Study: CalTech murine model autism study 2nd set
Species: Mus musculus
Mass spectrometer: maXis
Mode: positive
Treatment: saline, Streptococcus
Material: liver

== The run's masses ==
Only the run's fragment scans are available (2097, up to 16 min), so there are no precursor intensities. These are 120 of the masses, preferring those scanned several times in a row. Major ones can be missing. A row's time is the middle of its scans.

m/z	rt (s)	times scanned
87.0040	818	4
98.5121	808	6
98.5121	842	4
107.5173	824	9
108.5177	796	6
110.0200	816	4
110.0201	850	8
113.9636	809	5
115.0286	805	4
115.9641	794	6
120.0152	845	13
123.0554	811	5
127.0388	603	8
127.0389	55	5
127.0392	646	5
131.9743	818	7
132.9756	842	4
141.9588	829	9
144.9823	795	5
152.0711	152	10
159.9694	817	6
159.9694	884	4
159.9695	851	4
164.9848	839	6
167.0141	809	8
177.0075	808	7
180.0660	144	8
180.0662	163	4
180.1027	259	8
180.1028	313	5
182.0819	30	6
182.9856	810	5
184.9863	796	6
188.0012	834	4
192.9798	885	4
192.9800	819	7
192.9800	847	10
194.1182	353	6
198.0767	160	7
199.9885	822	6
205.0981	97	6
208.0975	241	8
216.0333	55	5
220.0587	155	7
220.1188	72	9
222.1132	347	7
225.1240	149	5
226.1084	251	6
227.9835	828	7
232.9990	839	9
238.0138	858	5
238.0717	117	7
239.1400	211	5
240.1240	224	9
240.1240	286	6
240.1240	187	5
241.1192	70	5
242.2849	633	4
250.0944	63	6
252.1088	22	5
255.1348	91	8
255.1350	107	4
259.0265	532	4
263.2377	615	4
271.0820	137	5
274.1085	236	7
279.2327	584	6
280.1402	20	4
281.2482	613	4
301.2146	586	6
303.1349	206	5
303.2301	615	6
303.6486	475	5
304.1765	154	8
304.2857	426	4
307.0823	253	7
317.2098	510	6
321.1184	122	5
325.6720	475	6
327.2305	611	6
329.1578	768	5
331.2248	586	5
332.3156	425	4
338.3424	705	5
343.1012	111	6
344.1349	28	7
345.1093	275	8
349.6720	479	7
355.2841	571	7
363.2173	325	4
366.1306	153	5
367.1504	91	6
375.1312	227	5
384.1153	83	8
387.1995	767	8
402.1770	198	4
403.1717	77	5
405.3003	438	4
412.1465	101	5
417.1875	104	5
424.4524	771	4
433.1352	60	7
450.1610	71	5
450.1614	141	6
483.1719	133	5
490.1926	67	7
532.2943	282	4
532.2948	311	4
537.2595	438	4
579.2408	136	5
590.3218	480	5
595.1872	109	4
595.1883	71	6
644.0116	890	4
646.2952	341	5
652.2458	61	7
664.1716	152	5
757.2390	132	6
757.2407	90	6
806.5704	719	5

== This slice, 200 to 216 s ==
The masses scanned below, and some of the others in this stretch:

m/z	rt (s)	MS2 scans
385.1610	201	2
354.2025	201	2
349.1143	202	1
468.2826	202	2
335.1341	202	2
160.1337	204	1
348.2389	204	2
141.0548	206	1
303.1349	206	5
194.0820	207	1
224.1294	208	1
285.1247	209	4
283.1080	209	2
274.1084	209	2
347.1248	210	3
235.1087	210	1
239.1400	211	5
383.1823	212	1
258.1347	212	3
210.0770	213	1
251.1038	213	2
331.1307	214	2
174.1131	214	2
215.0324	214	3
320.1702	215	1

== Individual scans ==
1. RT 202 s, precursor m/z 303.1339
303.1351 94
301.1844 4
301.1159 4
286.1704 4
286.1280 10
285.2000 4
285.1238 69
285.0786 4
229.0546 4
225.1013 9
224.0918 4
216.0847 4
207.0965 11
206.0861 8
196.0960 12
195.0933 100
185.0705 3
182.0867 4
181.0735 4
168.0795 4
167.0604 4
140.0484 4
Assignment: Tentatively Aspergillspin B, OCC(O)C(O)CC(O)c1nccc2c1[nH]c1ccccc12 (C16H18N2O4, [M+H]+). Class: Harmala alkaloids.
Peaks: 167.0604 = C11H7N2+; 195.0933 = C13H11N2+; 224.0918 = C11H14NO4+ (C5H5N lost); 225.1013 = C14H13N2O+ (C2H6O3 lost); 285.1238 = C16H17N2O3+ (H2O lost); 303.1351 = precursor
Possible structures for C16H18N2O4 [M+H]+ (probability): 0.59 Aspergillspin B, OCC(O)C(O)CC(O)c1nccc2c1[nH]c1ccccc12; 0.41 something else

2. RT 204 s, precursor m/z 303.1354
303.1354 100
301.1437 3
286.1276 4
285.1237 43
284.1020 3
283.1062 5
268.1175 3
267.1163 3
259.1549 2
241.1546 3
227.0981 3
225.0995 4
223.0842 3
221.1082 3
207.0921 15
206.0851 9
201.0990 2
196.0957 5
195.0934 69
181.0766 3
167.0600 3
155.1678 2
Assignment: Tentatively Aspergillspin B, OCC(O)C(O)CC(O)c1nccc2c1[nH]c1ccccc12 (C16H18N2O4, [M+H]+). Class: Harmala alkaloids.
Peaks: 167.0600 = C11H7N2+; 181.0766 = C12H9N2+; 195.0934 = C13H11N2+; 206.0851 = C14H10N2+•; 207.0921 = C14H11N2+; 221.1082 = C15H13N2+; 285.1237 = C16H17N2O3+ (H2O lost); 303.1354 = precursor
Possible structures for C16H18N2O4 [M+H]+ (probability): 0.59 Aspergillspin B, OCC(O)C(O)CC(O)c1nccc2c1[nH]c1ccccc12; 0.41 something else

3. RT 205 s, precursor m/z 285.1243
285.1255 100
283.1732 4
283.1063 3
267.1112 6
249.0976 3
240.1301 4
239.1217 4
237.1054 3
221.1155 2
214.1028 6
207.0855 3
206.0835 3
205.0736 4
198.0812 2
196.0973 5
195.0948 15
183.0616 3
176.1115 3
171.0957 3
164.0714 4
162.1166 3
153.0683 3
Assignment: Best ion formula, uncertain: C16H17N2O3+. This scan alone may not settle the call.

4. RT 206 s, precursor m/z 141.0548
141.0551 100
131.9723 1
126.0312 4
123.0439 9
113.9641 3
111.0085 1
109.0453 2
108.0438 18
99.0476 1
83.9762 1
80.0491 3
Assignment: C7H9O3+; most likely C7H8O3 as [M+H]+. No structure assigned.

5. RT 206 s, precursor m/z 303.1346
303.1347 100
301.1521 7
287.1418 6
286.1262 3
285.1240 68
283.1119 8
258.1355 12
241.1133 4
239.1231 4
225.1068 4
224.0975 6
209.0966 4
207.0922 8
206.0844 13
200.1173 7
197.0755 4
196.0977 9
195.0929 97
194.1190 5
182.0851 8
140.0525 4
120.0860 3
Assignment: Tentatively Aspergillspin B, OCC(O)C(O)CC(O)c1nccc2c1[nH]c1ccccc12 (C16H18N2O4, [M+H]+). Class: Harmala alkaloids.
Peaks: 194.1190 = C11H16NO2+; 195.0929 = C13H11N2+; 206.0844 = C14H10N2+•; 207.0922 = C14H11N2+; 258.1355 = C15H18N2O2+•; 285.1240 = C16H17N2O3+ (H2O lost); 303.1347 = precursor
Possible structures for C16H18N2O4 [M+H]+ (probability): 0.59 Aspergillspin B, OCC(O)C(O)CC(O)c1nccc2c1[nH]c1ccccc12; 0.41 something else

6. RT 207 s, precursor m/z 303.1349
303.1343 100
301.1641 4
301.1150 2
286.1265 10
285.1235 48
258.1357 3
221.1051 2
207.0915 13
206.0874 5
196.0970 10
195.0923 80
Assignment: Tentatively Aspergillspin B, OCC(O)C(O)CC(O)c1nccc2c1[nH]c1ccccc12 (C16H18N2O4, [M+H]+). Class: Harmala alkaloids.
Peaks: 195.0923 = C13H11N2+; 207.0915 = C14H11N2+; 285.1235 = C16H17N2O3+ (H2O lost); 303.1343 = precursor
Possible structures for C16H18N2O4 [M+H]+ (probability): 0.60 Aspergillspin B, OCC(O)C(O)CC(O)c1nccc2c1[nH]c1ccccc12; 0.40 something else

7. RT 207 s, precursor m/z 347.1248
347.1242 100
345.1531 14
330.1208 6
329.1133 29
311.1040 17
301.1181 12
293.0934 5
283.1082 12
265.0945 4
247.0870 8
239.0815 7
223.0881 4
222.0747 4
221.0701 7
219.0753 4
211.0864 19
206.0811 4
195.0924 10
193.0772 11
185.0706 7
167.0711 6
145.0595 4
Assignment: C17H19N2O6+; most likely C17H18N2O6 as [M+H]+. No structure assigned. This scan alone may not settle the call.
Peaks: 167.0711 = C9H11O3+; 185.0706 = C11H9N2O+; 193.0772 = C13H9N2+; 195.0924 = C13H11N2+; 206.0811 = C11H12NO3+; 211.0864 = C13H11N2O+; 219.0753 = C11H11N2O3+; 221.0701 = C14H9N2O+; 223.0881 = C14H11N2O+; 239.0815 = C14H11N2O2+; 247.0870 = C16H11N2O+; 265.0945 = C13H15NO5+•; 283.1082 = C16H15N2O3+ (CH2O2 + H2O lost); 293.0934 = C17H13N2O3+ (3 H2O lost); 301.1181 = C16H17N2O4+ (CH2O2 lost); 311.1040 = C17H15N2O4+ (2 H2O lost); 329.1133 = C17H17N2O5+ (H2O lost); 330.1208 = C17H18N2O5+•; 347.1242 = precursor
Possible structures for C17H18N2O6 [M+H]+ (probability): 0.16 Nifedipine, COC(=O)C1=C(C)NC(C)=C(C(=O)OC)C1c1ccccc1[N+](=O)[O-]; 0.84 something else

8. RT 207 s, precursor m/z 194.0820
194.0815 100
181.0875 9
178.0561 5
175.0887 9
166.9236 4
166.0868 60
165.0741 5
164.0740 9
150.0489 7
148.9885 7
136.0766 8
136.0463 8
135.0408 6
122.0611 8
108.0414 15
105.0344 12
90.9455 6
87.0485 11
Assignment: Best ion formula, uncertain: C10H12NO3+.
Peaks: 105.0344 = C7H5O+ (C3H7NO2 lost); 122.0611 = C7H8NO+ (C3H4O2 lost); 136.0766 = C8H10NO+ (C2H2O2 lost); 166.0868 = C9H12NO2+ (CO lost); 194.0815 = precursor

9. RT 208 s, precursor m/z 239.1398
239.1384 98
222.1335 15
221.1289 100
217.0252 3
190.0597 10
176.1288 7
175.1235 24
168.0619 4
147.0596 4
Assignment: C12H19N2O3+; most likely C12H18N2O3 as [M+H]+. No structure assigned. This scan alone may not settle the call.
Peaks: 175.1235 = C11H15N2+ (CH2O2 + H2O lost); 221.1289 = C12H17N2O2+ (H2O lost); 239.1384 = precursor

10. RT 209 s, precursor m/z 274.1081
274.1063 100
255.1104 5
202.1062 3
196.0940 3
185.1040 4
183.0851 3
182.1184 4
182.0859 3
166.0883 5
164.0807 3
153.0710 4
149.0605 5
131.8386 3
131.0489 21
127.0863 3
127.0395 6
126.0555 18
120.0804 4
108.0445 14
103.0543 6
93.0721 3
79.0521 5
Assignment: C15H16NO4+; most likely C15H15NO4 as [M+H]+. No structure assigned.
Peaks: 103.0543 = C8H7+; 108.0445 = C6H6NO+; 120.0804 = C8H10N+; 126.0555 = C6H8NO2+; 127.0395 = C6H7O3+; 131.0489 = C9H7O+; 149.0605 = C9H9O2+; 153.0710 = C12H9+; 274.1063 = precursor

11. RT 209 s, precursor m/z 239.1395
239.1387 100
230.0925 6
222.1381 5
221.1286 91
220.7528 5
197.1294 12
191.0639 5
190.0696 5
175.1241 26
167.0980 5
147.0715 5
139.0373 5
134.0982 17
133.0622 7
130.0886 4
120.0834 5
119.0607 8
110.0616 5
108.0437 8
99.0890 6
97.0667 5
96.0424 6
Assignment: Best ion formula, uncertain: C12H19N2O3+.
Peaks: 108.0437 = C6H6NO+; 110.0616 = C6H8NO+; 119.0607 = C7H7N2+; 133.0622 = C4H9N2O3+; 175.1241 = C11H15N2+ (CH2O2 + H2O lost); 197.1294 = C10H17N2O2+ (C2H2O lost); 221.1286 = C12H17N2O2+ (H2O lost); 239.1387 = precursor

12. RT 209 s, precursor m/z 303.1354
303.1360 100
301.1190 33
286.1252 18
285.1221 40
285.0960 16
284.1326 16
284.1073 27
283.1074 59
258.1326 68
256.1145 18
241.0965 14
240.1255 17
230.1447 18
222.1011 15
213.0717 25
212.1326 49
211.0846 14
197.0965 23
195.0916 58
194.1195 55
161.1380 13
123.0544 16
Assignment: Best ion formula, uncertain: C16H19N2O4+. This scan alone may not settle the call.

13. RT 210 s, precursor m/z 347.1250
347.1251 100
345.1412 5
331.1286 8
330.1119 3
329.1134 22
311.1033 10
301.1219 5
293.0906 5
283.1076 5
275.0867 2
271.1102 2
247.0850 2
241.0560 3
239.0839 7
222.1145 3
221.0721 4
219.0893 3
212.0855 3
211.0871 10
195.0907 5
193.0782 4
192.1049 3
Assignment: C17H19N2O6+; most likely C17H18N2O6 as [M+H]+. No structure assigned.
Peaks: 195.0907 = C13H11N2+; 211.0871 = C13H11N2O+; 219.0893 = C12H13NO3+•; 221.0721 = C14H9N2O+; 222.1145 = C12H16NO3+; 239.0839 = C14H11N2O2+; 247.0850 = C13H13NO4+•; 271.1102 = C15H15N2O3+ (C2H4O3 lost); 283.1076 = C16H15N2O3+ (CH2O2 + H2O lost); 311.1033 = C17H15N2O4+ (2 H2O lost); 329.1134 = C17H17N2O5+ (H2O lost); 347.1251 = precursor
Possible structures for C17H18N2O6 [M+H]+ (probability): 0.15 Nifedipine, COC(=O)C1=C(C)NC(C)=C(C(=O)OC)C1c1ccccc1[N+](=O)[O-]; 0.85 something else

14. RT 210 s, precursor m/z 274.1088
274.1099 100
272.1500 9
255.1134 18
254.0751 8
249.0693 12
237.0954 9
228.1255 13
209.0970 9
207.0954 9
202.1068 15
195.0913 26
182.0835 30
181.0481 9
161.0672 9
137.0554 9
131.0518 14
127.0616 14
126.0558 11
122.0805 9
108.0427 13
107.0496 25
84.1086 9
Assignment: Best ion formula, uncertain: C15H16NO4+. This scan alone may not settle the call.

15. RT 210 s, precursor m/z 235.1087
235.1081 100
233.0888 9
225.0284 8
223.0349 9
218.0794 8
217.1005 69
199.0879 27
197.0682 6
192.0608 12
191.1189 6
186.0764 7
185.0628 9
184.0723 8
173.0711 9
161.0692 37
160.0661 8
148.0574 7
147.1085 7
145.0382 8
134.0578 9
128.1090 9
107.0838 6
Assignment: C12H15N2O3+; most likely C12H14N2O3 as [M+H]+. No structure assigned.

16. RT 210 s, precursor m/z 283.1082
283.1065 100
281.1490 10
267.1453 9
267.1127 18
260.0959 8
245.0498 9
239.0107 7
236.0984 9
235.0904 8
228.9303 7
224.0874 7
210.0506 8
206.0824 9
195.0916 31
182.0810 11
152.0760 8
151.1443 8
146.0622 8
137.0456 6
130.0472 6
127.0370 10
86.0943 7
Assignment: C16H15N2O3+; most likely C16H14N2O3 as [M+H]+. No structure assigned.

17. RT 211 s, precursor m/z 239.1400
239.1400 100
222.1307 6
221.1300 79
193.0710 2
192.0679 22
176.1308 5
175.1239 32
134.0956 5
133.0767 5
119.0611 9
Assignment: C12H19N2O3+; most likely C12H18N2O3 as [M+H]+. No structure assigned.
Peaks: 119.0611 = C7H7N2+; 133.0767 = C8H9N2+; 134.0956 = C9H12N+; 175.1239 = C11H15N2+ (CH2O2 + H2O lost); 221.1300 = C12H17N2O2+ (H2O lost); 239.1400 = precursor

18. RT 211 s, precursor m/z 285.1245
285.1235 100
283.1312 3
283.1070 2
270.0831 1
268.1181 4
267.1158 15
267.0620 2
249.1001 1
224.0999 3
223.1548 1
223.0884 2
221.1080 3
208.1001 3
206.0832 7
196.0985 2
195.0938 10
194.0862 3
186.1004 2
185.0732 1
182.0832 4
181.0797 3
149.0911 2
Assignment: Best ion formula, uncertain: C16H17N2O3+. This scan alone may not settle the call.

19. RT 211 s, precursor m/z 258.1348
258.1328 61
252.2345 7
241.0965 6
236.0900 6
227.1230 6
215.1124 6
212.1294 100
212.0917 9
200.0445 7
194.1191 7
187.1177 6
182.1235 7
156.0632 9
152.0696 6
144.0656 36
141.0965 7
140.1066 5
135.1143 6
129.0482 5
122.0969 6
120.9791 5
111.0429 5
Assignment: C12H20NO5+; most likely C12H19NO5 as [M+H]+. No structure assigned.
Peaks: 122.0969 = C8H12N+; 140.1066 = C8H14NO+; 144.0656 = C6H10NO3+; 194.1191 = C11H16NO2+ (CH2O2 + H2O lost); 212.0917 = C10H14NO4+ (C2H6O lost); 212.1294 = C11H18NO3+ (CH2O2 lost); 258.1328 = precursor

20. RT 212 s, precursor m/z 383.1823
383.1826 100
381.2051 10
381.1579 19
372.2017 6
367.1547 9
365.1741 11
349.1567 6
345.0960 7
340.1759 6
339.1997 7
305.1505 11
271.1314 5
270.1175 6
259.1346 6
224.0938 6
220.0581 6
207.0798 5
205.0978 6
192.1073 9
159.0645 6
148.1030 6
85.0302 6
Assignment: Losses from the precursor: H2O to 365.1741, HNCO to 340.1759. No formula scored well. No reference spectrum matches.

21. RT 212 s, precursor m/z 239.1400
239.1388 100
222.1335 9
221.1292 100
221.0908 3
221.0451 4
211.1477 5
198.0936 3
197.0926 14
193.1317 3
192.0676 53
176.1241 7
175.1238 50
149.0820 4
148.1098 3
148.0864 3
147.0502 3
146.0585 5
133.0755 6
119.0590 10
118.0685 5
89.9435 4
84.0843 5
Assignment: Best ion formula, uncertain: C12H19N2O3+.
Peaks: 133.0755 = C8H9N2+; 175.1238 = C11H15N2+ (CH2O2 + H2O lost); 197.0926 = C9H13N2O3+ (C3H6 lost); 221.1292 = C12H17N2O2+ (H2O lost); 239.1388 = precursor

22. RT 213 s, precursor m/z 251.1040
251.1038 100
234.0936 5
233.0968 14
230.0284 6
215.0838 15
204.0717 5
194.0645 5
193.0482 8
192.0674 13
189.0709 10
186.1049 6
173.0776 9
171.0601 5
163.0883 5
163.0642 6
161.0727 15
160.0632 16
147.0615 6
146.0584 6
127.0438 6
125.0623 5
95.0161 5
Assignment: Best ion formula, uncertain: C12H15N2O4+. This scan alone may not settle the call.

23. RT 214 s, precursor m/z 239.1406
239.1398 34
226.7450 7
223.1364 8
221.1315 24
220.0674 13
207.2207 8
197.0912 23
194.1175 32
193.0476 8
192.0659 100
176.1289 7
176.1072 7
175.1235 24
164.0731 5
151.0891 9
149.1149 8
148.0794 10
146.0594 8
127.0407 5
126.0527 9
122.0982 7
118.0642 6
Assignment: Best ion formula, uncertain: C12H19N2O3+. This scan alone may not settle the call.

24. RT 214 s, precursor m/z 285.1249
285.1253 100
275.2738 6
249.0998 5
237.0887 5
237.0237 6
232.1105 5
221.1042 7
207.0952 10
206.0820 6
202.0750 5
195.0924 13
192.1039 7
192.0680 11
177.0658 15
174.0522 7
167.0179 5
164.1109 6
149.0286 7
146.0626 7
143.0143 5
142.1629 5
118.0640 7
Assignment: Best ion formula, uncertain: C16H17N2O3+. This scan alone may not settle the call.

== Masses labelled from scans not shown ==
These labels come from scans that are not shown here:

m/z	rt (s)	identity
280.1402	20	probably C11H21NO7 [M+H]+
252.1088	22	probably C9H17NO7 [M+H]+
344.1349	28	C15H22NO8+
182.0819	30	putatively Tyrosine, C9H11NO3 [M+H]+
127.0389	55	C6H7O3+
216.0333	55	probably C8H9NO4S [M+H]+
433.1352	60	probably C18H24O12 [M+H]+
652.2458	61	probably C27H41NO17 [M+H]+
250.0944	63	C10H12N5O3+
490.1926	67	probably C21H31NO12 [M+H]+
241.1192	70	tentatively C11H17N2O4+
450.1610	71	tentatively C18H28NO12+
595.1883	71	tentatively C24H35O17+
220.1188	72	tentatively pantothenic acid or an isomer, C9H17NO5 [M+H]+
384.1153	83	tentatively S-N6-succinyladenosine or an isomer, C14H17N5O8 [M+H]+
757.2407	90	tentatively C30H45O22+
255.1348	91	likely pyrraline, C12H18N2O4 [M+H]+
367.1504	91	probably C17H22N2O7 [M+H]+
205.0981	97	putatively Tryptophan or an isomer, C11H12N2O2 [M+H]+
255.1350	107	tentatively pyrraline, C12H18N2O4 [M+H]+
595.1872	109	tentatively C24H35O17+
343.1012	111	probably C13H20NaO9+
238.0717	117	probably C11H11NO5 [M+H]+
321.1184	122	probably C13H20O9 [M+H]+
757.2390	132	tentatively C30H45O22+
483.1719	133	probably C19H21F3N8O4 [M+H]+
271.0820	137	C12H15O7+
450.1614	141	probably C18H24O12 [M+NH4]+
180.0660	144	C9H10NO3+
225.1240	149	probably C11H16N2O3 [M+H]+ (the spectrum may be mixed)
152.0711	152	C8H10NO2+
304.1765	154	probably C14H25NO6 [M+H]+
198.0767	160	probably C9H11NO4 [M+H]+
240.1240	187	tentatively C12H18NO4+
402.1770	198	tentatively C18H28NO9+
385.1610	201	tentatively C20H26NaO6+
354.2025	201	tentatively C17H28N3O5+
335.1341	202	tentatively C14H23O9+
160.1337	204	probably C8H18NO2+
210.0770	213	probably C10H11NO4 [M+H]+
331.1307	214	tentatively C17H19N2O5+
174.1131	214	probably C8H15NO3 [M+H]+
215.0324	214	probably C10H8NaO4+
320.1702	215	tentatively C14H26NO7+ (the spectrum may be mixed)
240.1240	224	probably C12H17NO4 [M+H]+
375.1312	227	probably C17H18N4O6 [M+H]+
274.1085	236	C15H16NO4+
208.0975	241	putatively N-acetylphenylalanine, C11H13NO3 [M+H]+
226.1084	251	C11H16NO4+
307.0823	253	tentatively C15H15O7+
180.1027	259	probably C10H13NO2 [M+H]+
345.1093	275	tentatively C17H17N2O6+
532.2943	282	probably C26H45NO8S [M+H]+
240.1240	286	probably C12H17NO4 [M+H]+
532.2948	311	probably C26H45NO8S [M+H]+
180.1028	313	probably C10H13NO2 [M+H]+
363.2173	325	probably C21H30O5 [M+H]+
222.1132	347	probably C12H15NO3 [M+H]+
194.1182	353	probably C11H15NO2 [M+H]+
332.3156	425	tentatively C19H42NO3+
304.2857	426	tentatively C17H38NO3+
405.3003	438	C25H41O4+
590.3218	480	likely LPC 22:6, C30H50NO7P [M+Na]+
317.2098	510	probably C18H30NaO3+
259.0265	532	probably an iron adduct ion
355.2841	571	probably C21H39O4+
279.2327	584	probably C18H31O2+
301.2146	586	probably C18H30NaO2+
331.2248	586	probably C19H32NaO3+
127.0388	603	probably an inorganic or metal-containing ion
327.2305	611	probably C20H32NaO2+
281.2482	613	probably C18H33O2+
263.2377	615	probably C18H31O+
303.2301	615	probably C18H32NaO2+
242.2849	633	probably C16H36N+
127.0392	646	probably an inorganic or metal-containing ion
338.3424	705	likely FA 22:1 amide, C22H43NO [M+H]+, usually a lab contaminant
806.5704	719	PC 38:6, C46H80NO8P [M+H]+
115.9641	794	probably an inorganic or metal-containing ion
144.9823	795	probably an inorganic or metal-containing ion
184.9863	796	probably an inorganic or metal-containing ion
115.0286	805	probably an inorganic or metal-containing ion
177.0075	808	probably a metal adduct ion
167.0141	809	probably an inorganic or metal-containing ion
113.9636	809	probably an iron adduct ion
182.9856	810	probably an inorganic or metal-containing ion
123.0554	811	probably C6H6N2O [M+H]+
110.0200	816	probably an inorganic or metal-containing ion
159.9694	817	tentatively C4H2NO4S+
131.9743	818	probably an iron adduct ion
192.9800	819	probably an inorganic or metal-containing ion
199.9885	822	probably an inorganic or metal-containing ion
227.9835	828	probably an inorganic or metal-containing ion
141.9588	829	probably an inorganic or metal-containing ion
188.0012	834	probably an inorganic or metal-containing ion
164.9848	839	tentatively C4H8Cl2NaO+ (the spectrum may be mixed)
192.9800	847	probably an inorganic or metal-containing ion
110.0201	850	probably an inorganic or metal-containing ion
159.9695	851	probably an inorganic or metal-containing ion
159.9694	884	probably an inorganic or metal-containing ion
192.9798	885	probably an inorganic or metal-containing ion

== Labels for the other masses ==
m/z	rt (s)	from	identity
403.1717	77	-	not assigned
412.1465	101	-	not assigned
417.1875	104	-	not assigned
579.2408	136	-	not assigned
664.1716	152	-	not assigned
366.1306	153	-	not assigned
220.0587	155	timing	probably [M+Na]+ of the molecule that gives 198.0767 (C9H11NO4)
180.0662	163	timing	probably [M+H-H2O]+ of the molecule that gives 198.0767 (C9H11NO4)
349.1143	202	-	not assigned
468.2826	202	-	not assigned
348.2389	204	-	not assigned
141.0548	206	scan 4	probably C7H8O3 [M+H]+
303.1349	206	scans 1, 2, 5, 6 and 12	tentatively Aspergillspin B, C16H18N2O4 [M+H]+
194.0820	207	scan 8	tentatively C10H12NO3+
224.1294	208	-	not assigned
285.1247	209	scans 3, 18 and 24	tentatively C16H17N2O3+
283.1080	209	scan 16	probably C16H14N2O3 [M+H]+
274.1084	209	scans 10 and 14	probably C15H15NO4 [M+H]+
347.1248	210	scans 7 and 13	probably C17H18N2O6 [M+H]+
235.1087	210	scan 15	probably C12H14N2O3 [M+H]+
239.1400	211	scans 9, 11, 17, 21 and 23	probably C12H18N2O3 [M+H]+
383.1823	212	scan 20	not assigned
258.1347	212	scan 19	probably C12H19NO5 [M+H]+
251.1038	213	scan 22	tentatively C12H15N2O4+
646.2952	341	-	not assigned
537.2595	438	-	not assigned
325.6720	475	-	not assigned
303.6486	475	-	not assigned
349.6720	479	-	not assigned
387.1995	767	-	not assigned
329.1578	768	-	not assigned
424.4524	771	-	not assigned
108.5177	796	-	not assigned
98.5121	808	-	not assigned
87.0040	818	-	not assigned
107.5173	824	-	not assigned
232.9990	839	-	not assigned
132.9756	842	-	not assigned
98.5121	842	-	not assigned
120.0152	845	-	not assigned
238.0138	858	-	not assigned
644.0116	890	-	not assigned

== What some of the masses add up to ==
- At 160 s, 3 masses probably come from one molecule, C9H11NO4: 198.0767 [M+H]+, 220.0587 [M+Na]+ and 180.0662 [M+H-H2O]+.